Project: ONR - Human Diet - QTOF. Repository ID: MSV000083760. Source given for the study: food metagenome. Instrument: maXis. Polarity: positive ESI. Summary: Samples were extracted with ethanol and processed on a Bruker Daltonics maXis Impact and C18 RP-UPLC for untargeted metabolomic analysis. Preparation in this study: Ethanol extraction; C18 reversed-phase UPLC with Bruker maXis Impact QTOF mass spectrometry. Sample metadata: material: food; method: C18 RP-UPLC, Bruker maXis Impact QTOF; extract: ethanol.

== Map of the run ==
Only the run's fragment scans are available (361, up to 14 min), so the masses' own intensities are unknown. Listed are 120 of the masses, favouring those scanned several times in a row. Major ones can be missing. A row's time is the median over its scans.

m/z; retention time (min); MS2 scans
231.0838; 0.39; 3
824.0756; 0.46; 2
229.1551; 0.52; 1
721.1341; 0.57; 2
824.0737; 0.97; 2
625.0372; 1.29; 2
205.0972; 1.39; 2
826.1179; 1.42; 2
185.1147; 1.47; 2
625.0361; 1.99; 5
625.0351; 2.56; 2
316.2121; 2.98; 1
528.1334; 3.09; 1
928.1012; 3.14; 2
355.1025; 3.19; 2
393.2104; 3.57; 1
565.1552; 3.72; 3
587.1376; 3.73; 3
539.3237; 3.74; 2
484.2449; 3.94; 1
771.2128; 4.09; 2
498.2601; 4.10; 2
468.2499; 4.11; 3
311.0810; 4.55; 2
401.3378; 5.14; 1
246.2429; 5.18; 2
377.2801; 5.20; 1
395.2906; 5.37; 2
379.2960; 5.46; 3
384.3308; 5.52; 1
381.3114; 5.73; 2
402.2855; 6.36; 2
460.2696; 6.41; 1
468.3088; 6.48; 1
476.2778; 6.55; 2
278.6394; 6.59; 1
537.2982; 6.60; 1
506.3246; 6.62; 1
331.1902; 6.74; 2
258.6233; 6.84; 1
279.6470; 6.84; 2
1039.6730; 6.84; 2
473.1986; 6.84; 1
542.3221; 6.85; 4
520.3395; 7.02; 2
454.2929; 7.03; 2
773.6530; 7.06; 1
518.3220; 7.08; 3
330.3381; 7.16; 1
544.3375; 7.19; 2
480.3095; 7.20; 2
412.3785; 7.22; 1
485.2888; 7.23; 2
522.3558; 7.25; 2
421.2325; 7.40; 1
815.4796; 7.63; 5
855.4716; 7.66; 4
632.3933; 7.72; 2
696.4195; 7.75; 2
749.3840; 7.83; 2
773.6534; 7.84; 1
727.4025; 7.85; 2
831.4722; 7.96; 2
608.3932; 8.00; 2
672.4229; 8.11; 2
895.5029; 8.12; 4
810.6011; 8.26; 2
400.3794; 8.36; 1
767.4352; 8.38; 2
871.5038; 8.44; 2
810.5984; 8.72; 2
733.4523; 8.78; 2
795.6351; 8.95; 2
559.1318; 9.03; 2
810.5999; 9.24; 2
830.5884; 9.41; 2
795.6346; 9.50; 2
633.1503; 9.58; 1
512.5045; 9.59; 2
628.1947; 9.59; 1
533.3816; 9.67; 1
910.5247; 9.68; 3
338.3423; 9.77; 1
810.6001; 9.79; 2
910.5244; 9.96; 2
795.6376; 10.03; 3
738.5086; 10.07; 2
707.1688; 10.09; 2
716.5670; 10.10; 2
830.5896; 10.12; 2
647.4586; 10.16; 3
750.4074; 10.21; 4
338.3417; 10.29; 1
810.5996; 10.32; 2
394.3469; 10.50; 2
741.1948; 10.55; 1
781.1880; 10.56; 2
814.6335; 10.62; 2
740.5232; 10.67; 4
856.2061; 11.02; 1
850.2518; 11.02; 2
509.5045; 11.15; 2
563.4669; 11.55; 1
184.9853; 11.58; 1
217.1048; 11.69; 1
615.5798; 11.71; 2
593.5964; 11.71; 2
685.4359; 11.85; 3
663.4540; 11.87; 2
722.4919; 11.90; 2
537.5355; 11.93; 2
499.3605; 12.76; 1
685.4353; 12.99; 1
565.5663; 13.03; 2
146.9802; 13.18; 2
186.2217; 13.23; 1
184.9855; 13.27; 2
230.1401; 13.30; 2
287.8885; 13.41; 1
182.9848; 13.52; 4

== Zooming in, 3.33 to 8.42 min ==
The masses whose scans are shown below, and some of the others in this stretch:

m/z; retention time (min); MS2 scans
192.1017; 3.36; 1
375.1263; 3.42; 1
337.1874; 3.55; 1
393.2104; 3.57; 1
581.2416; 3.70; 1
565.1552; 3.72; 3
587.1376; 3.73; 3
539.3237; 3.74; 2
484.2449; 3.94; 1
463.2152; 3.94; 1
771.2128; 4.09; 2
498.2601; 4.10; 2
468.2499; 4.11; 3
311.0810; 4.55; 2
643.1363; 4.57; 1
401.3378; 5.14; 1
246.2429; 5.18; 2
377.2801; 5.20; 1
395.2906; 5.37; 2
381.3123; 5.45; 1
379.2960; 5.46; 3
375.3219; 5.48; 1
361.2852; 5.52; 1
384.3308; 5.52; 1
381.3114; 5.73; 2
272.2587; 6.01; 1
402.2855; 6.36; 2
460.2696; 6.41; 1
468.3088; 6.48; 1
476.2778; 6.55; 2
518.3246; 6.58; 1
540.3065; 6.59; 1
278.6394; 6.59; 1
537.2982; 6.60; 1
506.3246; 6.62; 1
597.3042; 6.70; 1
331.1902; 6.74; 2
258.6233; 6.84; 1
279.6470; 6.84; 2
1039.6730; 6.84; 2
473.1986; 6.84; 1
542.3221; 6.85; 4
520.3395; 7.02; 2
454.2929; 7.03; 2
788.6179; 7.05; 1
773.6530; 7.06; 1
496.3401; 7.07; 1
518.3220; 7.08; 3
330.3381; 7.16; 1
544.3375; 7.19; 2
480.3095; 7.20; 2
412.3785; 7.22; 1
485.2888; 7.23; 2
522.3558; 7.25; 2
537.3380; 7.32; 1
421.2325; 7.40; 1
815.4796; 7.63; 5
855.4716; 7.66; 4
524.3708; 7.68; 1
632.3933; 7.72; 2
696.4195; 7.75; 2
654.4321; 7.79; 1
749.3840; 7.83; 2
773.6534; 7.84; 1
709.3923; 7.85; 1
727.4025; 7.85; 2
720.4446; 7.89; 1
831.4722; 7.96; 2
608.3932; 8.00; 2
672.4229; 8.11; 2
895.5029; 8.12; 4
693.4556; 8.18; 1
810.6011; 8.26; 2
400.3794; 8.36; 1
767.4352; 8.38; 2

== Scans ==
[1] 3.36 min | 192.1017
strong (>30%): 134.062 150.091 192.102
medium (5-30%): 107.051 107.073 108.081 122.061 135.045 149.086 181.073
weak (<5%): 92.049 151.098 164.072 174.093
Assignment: Ion formula C11H14NO2+; adduct and structure open.
Peak formulas, by exact mass:
- 192.102 precursor
- 164.072 C9H10NO2+ loss of C2H4
- 150.091 C9H12NO+ loss of C2H2O
- 135.045 C8H7O2+ loss of C3H7N
- 122.061 C7H8NO+ loss of C4H6O
- 108.081 C7H10N+ loss of C4H4O2
- 107.073 C7H9N+•
- 92.049 C6H6N+

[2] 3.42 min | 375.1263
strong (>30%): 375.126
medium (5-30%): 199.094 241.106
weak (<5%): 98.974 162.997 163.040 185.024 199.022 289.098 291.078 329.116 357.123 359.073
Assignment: Ion C14H24NaO10+, likely [M+Na]+ of C14H24O10; structure open.
Peak formulas, by exact mass:
- 375.126 precursor
- 241.106 C10H18NaO5+
- 199.094 C8H16NaO4+
- 199.022 C6H8NaO6+
- 163.040 C9H7O3+

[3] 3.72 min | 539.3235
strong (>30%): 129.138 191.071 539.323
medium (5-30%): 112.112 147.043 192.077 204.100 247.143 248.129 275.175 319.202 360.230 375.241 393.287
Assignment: Ion C30H43N4O5+, likely [M+H]+ of C30H42N4O5; structure open.
Chance of each structure for C30H42N4O5 [M+H]+:
- COc1ccc(C=CC(=O)N2CCCCNCCCNC(c3ccc(O)cc3)CC(=O)NCCC2)cc1OC (in silico): 13%
- none of these: 87%
Peak formulas, by exact mass:
- 539.323 precursor
- 393.287 C21H37N4O3+
- 319.202 C18H27N2O3+
- 248.129 C14H18NO3+
- 191.071 C11H11O3+
- 147.043 C7H5N3O+•
- 129.138 C7H17N2+
- 112.112 C7H14N+

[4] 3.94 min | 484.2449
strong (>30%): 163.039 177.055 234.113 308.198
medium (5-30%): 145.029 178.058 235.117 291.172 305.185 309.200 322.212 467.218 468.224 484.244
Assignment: Ion formula C26H34N3O6+; adduct and structure open.
Peak formulas, by exact mass:
- 484.244 precursor
- 467.218 C26H31N2O6+ loss of NH3
- 308.198 C16H26N3O3+
- 291.172 C16H23N2O3+
- 234.113 C13H16NO3+
- 177.055 C10H9O3+
- 163.039 C9H7O3+
- 145.029 C9H5O2+

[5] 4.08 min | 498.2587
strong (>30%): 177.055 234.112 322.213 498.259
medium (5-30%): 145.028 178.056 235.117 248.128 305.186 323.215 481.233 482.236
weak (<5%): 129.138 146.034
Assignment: Ion formula C27H36N3O6+; adduct and structure open.
Peak formulas, by exact mass:
- 498.259 precursor
- 481.233 C27H33N2O6+ loss of NH3
- 322.213 C17H28N3O3+
- 305.186 C17H25N2O3+
- 248.128 C14H18NO3+
- 177.055 C10H9O3+
- 145.028 C9H5O2+

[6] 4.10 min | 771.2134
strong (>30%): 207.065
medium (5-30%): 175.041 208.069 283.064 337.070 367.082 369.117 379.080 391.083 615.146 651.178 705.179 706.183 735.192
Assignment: Ion formula C37H39O18+; adduct and structure open. This scan alone may not settle the call.
Peak formulas, by exact mass:
- 735.192 C37H35O16+ loss of 2 H2O
- 391.083 C22H15O7+
- 369.117 C17H21O9+
- 367.082 C20H15O7+
- 207.065 C11H11O4+

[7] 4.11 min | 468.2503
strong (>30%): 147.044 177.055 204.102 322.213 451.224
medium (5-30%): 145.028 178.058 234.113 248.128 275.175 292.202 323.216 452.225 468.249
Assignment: Ion formula C26H34N3O5+; adduct and structure open.
Peak formulas, by exact mass:
- 468.249 precursor
- 451.224 C26H31N2O5+ loss of NH3
- 322.213 C17H28N3O3+
- 292.202 C16H26N3O2+
- 275.175 C16H23N2O2+
- 248.128 C14H18NO3+
- 234.113 C13H16NO3+
- 204.102 C12H14NO2+
- 177.055 C10H9O3+
- 147.044 C9H7O2+
- 145.028 C9H5O2+

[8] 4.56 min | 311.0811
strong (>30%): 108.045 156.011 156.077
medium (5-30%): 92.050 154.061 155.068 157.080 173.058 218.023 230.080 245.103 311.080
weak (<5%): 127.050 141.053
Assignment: [M+H]+ of C12H14N4O4S, probably Sulfadimethoxine, COc1cc(NS(=O)(=O)c2ccc(N)cc2)nc(OC)n1. Likely class: Benzene and substituted derivatives.
Chance of each structure for C12H14N4O4S [M+H]+:
- Sulfadimethoxine, COc1cc(NS(=O)(=O)c2ccc(N)cc2)nc(OC)n1: 79%
- sulphamoprine, COc1cc(OC)nc(NS(=O)(=O)c2ccc(N)cc2)n1: 9%
- Sulfadoxine, COc1ncnc(NS(=O)(=O)c2ccc(N)cc2)c1OC: 5%
- none of these: 7%
Peak formulas, by exact mass:
- 311.080 precursor
- 245.103 C12H13N4O2+ loss of H2O2S
- 218.023 C6H8N3O4S+ loss of C6H7N
- 156.077 C6H10N3O2+
- 156.011 C6H6NO2S+
- 154.061 C6H8N3O2+
- 108.045 C6H6NO+
- 92.050 C6H6N+

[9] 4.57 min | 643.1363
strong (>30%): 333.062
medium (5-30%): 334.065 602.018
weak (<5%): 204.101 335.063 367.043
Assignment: Comes out with scan 8, and together they fit one molecule, C12H14N4O4S, as [M+H]+ there and [2M+Na]+ here. So this ion is probably C24H28N8NaO8S2+.

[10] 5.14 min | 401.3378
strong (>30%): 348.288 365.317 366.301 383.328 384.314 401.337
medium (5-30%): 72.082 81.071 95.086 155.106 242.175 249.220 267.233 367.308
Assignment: Ion C22H45N2O4+, likely [M+H]+ of C22H44N2O4; structure open.
Peak formulas, by exact mass:
- 401.337 precursor
- 383.328 C22H43N2O3+ loss of H2O
- 366.301 C22H40NO3+ loss of H2O + NH3
- 365.317 C22H41N2O2+ loss of 2 H2O
- 267.233 C17H31O2+
- 242.175 C13H24NO3+
- 95.086 C7H11+
- 81.071 C6H9+
- 72.082 C4H10N+

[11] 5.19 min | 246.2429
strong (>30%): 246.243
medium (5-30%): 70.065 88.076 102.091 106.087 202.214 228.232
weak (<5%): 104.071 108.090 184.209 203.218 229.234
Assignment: Ion formula C14H32NO2+; adduct and structure open.
Peak formulas, by exact mass:
- 246.243 precursor
- 228.232 C14H30NO+ loss of H2O

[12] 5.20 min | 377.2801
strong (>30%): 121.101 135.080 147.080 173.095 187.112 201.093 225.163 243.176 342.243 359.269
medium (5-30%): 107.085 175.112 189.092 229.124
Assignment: Ion C22H37N2O3+, likely [M+H]+ of C22H36N2O3; structure open.
Peak formulas, by exact mass:
- 359.269 C22H35N2O2+ loss of H2O
- 342.243 C22H32NO2+ loss of H2O + NH3
- 189.092 C12H13O2+
- 187.112 C13H15O+
- 175.112 C12H15O+
- 147.080 C10H11O+
- 135.080 C9H11O+
- 121.101 C9H13+
- 107.085 C8H11+

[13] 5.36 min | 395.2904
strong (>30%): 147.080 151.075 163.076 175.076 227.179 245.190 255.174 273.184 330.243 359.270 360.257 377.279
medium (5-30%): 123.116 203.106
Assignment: Ion C22H39N2O4+, likely [M+H]+ of C22H38N2O4; structure open. This scan alone may not settle the call.
Peak formulas, by exact mass:
- 359.270 C22H35N2O2+ loss of 2 H2O
- 330.243 C21H32NO2+
- 245.190 C17H25O+
- 203.106 C13H15O2+
- 175.076 C11H11O2+
- 163.076 C10H11O2+
- 151.075 C9H11O2+
- 147.080 C10H11O+
- 123.116 C9H15+

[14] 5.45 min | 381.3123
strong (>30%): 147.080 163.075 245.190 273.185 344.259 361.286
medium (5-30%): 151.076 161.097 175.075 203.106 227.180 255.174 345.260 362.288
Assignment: Candidate ion formulas, none certain: C22H41N2O3+, score 0.13.

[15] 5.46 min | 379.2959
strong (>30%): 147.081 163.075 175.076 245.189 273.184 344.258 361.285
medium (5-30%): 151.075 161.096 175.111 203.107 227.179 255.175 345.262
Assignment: Best ion formula, uncertain: C22H39N2O3+.
Peak formulas, by exact mass:
- 361.285 C22H37N2O2+ loss of H2O
- 344.258 C22H34NO2+ loss of H2O + NH3
- 203.107 C13H15O2+
- 175.111 C12H15O+
- 175.076 C11H11O2+
- 163.075 C10H11O2+
- 161.096 C11H13O+
- 151.075 C9H11O2+
- 147.081 C10H11O+

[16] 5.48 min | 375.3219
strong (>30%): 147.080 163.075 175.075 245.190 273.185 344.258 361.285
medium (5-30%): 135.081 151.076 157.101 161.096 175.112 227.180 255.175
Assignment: Small ions: 157.101 C12H13+, 151.076 C9H11O2+, 135.081 C9H11O+.

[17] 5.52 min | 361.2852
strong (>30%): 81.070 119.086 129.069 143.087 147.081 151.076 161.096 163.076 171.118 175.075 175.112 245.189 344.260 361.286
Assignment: Ion formula C22H37N2O2+; adduct and structure open.
Peak formulas, by exact mass:
- 361.286 precursor
- 344.260 C22H34NO2+ loss of NH3
- 175.112 C12H15O+
- 171.118 C13H15+
- 163.076 C10H11O2+
- 161.096 C11H13O+
- 151.076 C9H11O2+
- 147.081 C10H11O+
- 129.069 C10H9+
- 119.086 C9H11+
- 81.070 C6H9+

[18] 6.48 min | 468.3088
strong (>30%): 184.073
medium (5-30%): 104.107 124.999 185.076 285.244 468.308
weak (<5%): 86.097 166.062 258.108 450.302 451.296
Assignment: LPC 14:0, C22H46NO7P, [M+H]+; lysophosphatidylcholine by its class-specific fragments. Branching and the place of the chain on the backbone are not determined.
Peak formulas, by exact mass:
- 468.308 precursor
- 285.244 C17H33O3+
- 184.073 C5H15NO4P+
- 124.999 C2H6O4P+
- 104.107 C5H14NO+
- 86.097 C5H12N+

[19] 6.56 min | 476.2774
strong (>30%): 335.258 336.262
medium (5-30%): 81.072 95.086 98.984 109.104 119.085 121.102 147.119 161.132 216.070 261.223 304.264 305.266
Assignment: LPE 18:3, C23H42NO7P, [M+H]+; lysophosphatidylethanolamine by its class-specific fragments.
Peak formulas, by exact mass:
- 335.258 C21H35O3+
- 304.264 C20H34NO+
- 261.223 C18H29O+
- 161.132 C12H17+
- 121.102 C9H13+
- 119.085 C9H11+
- 98.984 H4O4P+
- 95.086 C7H11+

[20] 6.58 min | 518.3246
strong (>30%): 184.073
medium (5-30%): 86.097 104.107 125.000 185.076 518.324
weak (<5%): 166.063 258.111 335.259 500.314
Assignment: Level 3: LPC 18:3 | C26H48NO7P | [M+H]+. The chain is known only by its carbons and double bonds.
Peak formulas, by exact mass:
- 518.324 precursor
- 184.073 C5H15NO4P+
- 125.000 C2H6O4P+
- 104.107 C5H14NO+
- 86.097 C5H12N+

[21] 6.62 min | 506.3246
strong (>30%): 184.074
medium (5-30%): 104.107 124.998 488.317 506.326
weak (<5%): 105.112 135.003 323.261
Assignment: lysophosphatidylcholine; LPC 17:2; C25H48NO7P; [M+H]+.
Peak formulas, by exact mass:
- 506.326 precursor
- 184.074 C5H15NO4P+
- 104.107 C5H14NO+

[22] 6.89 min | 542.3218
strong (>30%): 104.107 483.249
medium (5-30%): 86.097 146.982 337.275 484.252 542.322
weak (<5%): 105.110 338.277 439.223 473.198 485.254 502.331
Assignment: Ion C26H50NNaO7P+, likely [M+Na]+ of C26H50NO7P; structure open.
Peak formulas, by exact mass:
- 542.322 precursor
- 483.249 C23H41NaO7P+ loss of C3H9N
- 337.275 C21H37O3+
- 146.982 C2H5NaO4P+
- 104.107 C5H14NO+
- 86.097 C5H12N+

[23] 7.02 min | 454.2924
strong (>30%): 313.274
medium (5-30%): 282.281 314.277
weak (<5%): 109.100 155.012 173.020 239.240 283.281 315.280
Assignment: LPE 16:0, C21H44NO7P, [M+H]+; lysophosphatidylethanolamine by its class-specific fragments.
Peak formulas, by exact mass:
- 313.274 C19H37O3+
- 282.281 C18H36NO+

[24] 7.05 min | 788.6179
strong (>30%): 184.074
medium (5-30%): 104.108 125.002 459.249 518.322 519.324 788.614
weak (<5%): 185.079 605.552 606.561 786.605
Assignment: phosphatidylcholine; PC 36:1; C44H86NO8P; [M+H]+.
Peak formulas, by exact mass:
- 788.614 precursor
- 184.074 C5H15NO4P+
- 104.108 C5H14NO+

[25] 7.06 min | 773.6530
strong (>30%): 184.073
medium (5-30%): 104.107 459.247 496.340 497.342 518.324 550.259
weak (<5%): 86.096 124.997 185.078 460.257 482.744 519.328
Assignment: Level 3: SM 39:1;O2 | C44H89N2O6P | [M+H]+.
Peak formulas, by exact mass:
- 184.073 C5H15NO4P+
- 104.107 C5H14NO+

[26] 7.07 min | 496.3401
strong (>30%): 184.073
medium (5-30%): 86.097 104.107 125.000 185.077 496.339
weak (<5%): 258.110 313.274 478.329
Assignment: Lipid: LPC 16:0 (C24H50NO7P, [M+H]+).
Peak formulas, by exact mass:
- 496.339 precursor
- 478.329 C24H49NO6P+ loss of H2O
- 313.274 C19H37O3+
- 184.073 C5H15NO4P+
- 125.000 C2H6O4P+
- 104.107 C5H14NO+
- 86.097 C5H12N+

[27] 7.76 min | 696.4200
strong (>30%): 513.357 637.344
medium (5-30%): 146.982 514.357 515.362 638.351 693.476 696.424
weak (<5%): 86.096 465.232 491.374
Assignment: Ion C35H64NNaO9P+, likely [M+Na]+ of C35H64NO9P; structure open.
Chance of each structure for C35H64NO9P [M+Na]+:
- CCCCCCCCCCCCCCCC(=O)OCC(COP(=O)([O-])OCC[N+](C)(C)C)OC(=O)CCCCCCc1ccco1 (in silico): 6%
- none of these: 94%
Peak formulas, by exact mass:
- 696.424 precursor
- 146.982 C2H5NaO4P+

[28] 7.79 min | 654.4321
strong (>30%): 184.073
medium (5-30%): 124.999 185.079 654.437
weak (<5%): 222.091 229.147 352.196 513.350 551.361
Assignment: Best ion formula, uncertain: C32H65NO10P+. Likely class: Glycerophospholipids.

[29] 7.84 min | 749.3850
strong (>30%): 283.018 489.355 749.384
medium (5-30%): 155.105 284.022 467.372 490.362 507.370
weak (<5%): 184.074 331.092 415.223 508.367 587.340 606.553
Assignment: Best ion formula, uncertain: C34H63NaO14P+.

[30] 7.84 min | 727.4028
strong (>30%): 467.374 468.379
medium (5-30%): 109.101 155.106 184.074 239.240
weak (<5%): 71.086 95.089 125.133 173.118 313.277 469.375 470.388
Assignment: Probably PI 25:1;O, C34H63O14P, as [M+H]+.
Peak formulas, by exact mass:
- 467.374 C28H51O5+
- 173.118 C9H17O3+
- 109.101 C8H13+

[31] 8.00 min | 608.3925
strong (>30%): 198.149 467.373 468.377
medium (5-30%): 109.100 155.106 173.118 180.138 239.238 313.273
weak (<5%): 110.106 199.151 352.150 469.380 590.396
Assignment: Probably PE 25:1;O, C30H58NO9P, as [M+H]+.
Peak formulas, by exact mass:
- 467.373 C28H51O5+
- 313.273 C19H37O3+
- 239.238 C16H31O+
- 198.149 C11H20NO2+
- 180.138 C11H18NO+
- 173.118 C9H17O3+
- 155.106 C9H15O2+

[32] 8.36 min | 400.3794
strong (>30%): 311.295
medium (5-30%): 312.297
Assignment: Tentatively 2-hydroxyethyl-dimethyl-(2-octadecanoyloxyethyl)azanium, CCCCCCCCCCCCCCCCCC(=O)OCC[N+](C)(C)CCO or a related isomer (C24H50NO3, [M]+).
Peak formulas, by exact mass:
- 311.295 C20H39O2+ loss of C4H11NO

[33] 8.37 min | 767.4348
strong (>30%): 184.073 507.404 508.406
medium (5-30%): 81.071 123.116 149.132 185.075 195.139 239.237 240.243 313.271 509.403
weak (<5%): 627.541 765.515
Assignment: Small ions: 149.132 C11H17+, 123.116 C9H15+.

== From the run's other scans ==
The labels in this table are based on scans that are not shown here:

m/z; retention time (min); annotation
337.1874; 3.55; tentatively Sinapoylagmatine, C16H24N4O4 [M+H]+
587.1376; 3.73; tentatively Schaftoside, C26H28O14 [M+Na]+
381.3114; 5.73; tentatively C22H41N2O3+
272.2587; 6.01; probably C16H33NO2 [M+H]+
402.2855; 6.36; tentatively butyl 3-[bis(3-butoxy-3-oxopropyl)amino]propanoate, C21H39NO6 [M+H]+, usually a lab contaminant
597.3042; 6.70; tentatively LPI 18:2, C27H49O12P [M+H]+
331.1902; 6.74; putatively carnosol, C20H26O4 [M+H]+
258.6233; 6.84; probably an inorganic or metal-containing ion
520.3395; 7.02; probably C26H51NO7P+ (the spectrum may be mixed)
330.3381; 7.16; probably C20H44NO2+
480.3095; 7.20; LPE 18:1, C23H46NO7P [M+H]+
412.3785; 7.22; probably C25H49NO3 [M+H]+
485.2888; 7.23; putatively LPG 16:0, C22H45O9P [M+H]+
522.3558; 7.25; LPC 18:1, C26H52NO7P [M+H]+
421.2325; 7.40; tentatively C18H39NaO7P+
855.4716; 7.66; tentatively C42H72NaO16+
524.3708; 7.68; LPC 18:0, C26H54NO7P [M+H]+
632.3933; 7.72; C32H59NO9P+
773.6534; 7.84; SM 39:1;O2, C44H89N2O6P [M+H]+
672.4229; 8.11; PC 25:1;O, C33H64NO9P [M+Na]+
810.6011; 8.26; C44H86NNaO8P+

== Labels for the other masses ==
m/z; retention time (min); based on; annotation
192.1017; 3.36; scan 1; C11H14NO2+
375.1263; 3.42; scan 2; probably C14H24O10 [M+Na]+
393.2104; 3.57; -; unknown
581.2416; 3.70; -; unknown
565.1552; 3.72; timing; probably [M+H]+ of the molecule that gives 587.1376 (tentatively Schaftoside)
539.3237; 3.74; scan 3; probably C30H42N4O5 [M+H]+
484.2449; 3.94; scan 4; C26H34N3O6+
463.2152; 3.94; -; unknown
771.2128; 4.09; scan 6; probably C37H39O18+
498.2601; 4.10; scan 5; C27H36N3O6+
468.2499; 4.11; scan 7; C26H34N3O5+
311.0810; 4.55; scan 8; likely Sulfadimethoxine, C12H14N4O4S [M+H]+, often an added standard
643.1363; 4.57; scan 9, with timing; probably [2M+Na]+ of the molecule that gives 311.0810 (likely Sulfadimethoxine), often an added standard
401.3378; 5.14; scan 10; probably C22H44N2O4 [M+H]+
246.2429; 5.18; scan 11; C14H32NO2+
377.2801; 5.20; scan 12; probably C22H36N2O3 [M+H]+
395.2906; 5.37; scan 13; probably C22H38N2O4 [M+H]+
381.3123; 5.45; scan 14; unknown
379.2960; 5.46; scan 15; tentatively C22H39N2O3+
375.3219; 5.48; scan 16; unknown
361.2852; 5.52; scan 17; C22H37N2O2+
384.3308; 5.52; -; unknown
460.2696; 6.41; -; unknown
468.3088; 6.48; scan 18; LPC 14:0, C22H46NO7P [M+H]+
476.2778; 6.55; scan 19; LPE 18:3, C23H42NO7P [M+H]+
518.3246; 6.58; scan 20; LPC 18:3, C26H48NO7P [M+H]+
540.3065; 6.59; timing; probably [M+Na]+ of the molecule that gives 518.3246 (LPC 18:3)
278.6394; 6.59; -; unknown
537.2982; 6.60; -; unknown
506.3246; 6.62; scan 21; LPC 17:2, C25H48NO7P [M+H]+
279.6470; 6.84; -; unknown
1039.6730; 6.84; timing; probably [2M+H]+ of the molecule that gives 542.3221 (C26H50NO7P)
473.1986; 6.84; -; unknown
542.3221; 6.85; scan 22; probably C26H50NO7P [M+Na]+
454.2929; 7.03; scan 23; LPE 16:0, C21H44NO7P [M+H]+
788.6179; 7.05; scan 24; PC 36:1, C44H86NO8P [M+H]+
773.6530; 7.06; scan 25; SM 39:1;O2, C44H89N2O6P [M+H]+
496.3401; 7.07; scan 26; LPC 16:0, C24H50NO7P [M+H]+
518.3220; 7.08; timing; probably [M+Na]+ of the molecule that gives 496.3401 (LPC 16:0)
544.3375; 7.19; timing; probably [M+Na]+ of the molecule that gives 522.3558 (LPC 18:1)
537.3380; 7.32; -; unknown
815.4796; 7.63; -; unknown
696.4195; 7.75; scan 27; probably C35H64NO9P [M+Na]+
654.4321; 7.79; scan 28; tentatively C32H65NO10P+
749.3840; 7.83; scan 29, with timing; probably [M+Na]+ of the molecule that gives 727.4025 (likely PI 25:1;O)
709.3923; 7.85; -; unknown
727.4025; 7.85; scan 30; likely PI 25:1;O, C34H63O14P [M+H]+
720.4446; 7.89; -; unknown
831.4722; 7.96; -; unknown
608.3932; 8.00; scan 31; likely PE 25:1;O, C30H58NO9P [M+H]+
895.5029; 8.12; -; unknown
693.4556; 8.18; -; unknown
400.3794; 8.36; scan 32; tentatively 2-hydroxyethyl-dimethyl-(2-octadecanoyloxyethyl)azanium or an isomer, C24H50NO3 [M]+, usually a lab contaminant
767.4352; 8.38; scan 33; unknown

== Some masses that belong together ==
- At 3.73 min, 2 masses probably come from one molecule, tentatively Schaftoside (C26H28O14): 587.1376 [M+Na]+ and 565.1552 [M+H]+.
- At 4.55 min, 2 masses probably come from one molecule, likely Sulfadimethoxine (C12H14N4O4S), often an added standard: 311.0810 [M+H]+ and 643.1363 [2M+Na]+.
- At 6.58 min, 2 masses probably come from one molecule, LPC 18:3 (C26H48NO7P): 518.3246 [M+H]+ and 540.3065 [M+Na]+.
- At 6.85 min, 2 masses probably come from one molecule, C26H50NO7P: 542.3221 [M+Na]+ and 1039.6730 [2M+H]+.
- At 7.07 min, 2 masses probably come from one molecule, LPC 16:0 (C24H50NO7P): 496.3401 [M+H]+ and 518.3220 [M+Na]+.
- At 7.25 min, 2 masses probably come from one molecule, LPC 18:1 (C26H52NO7P): 522.3558 [M+H]+ and 544.3375 [M+Na]+.
- At 7.85 min, 2 masses probably come from one molecule, likely PI 25:1;O (C34H63O14P): 727.4025 [M+H]+ and 749.3840 [M+Na]+.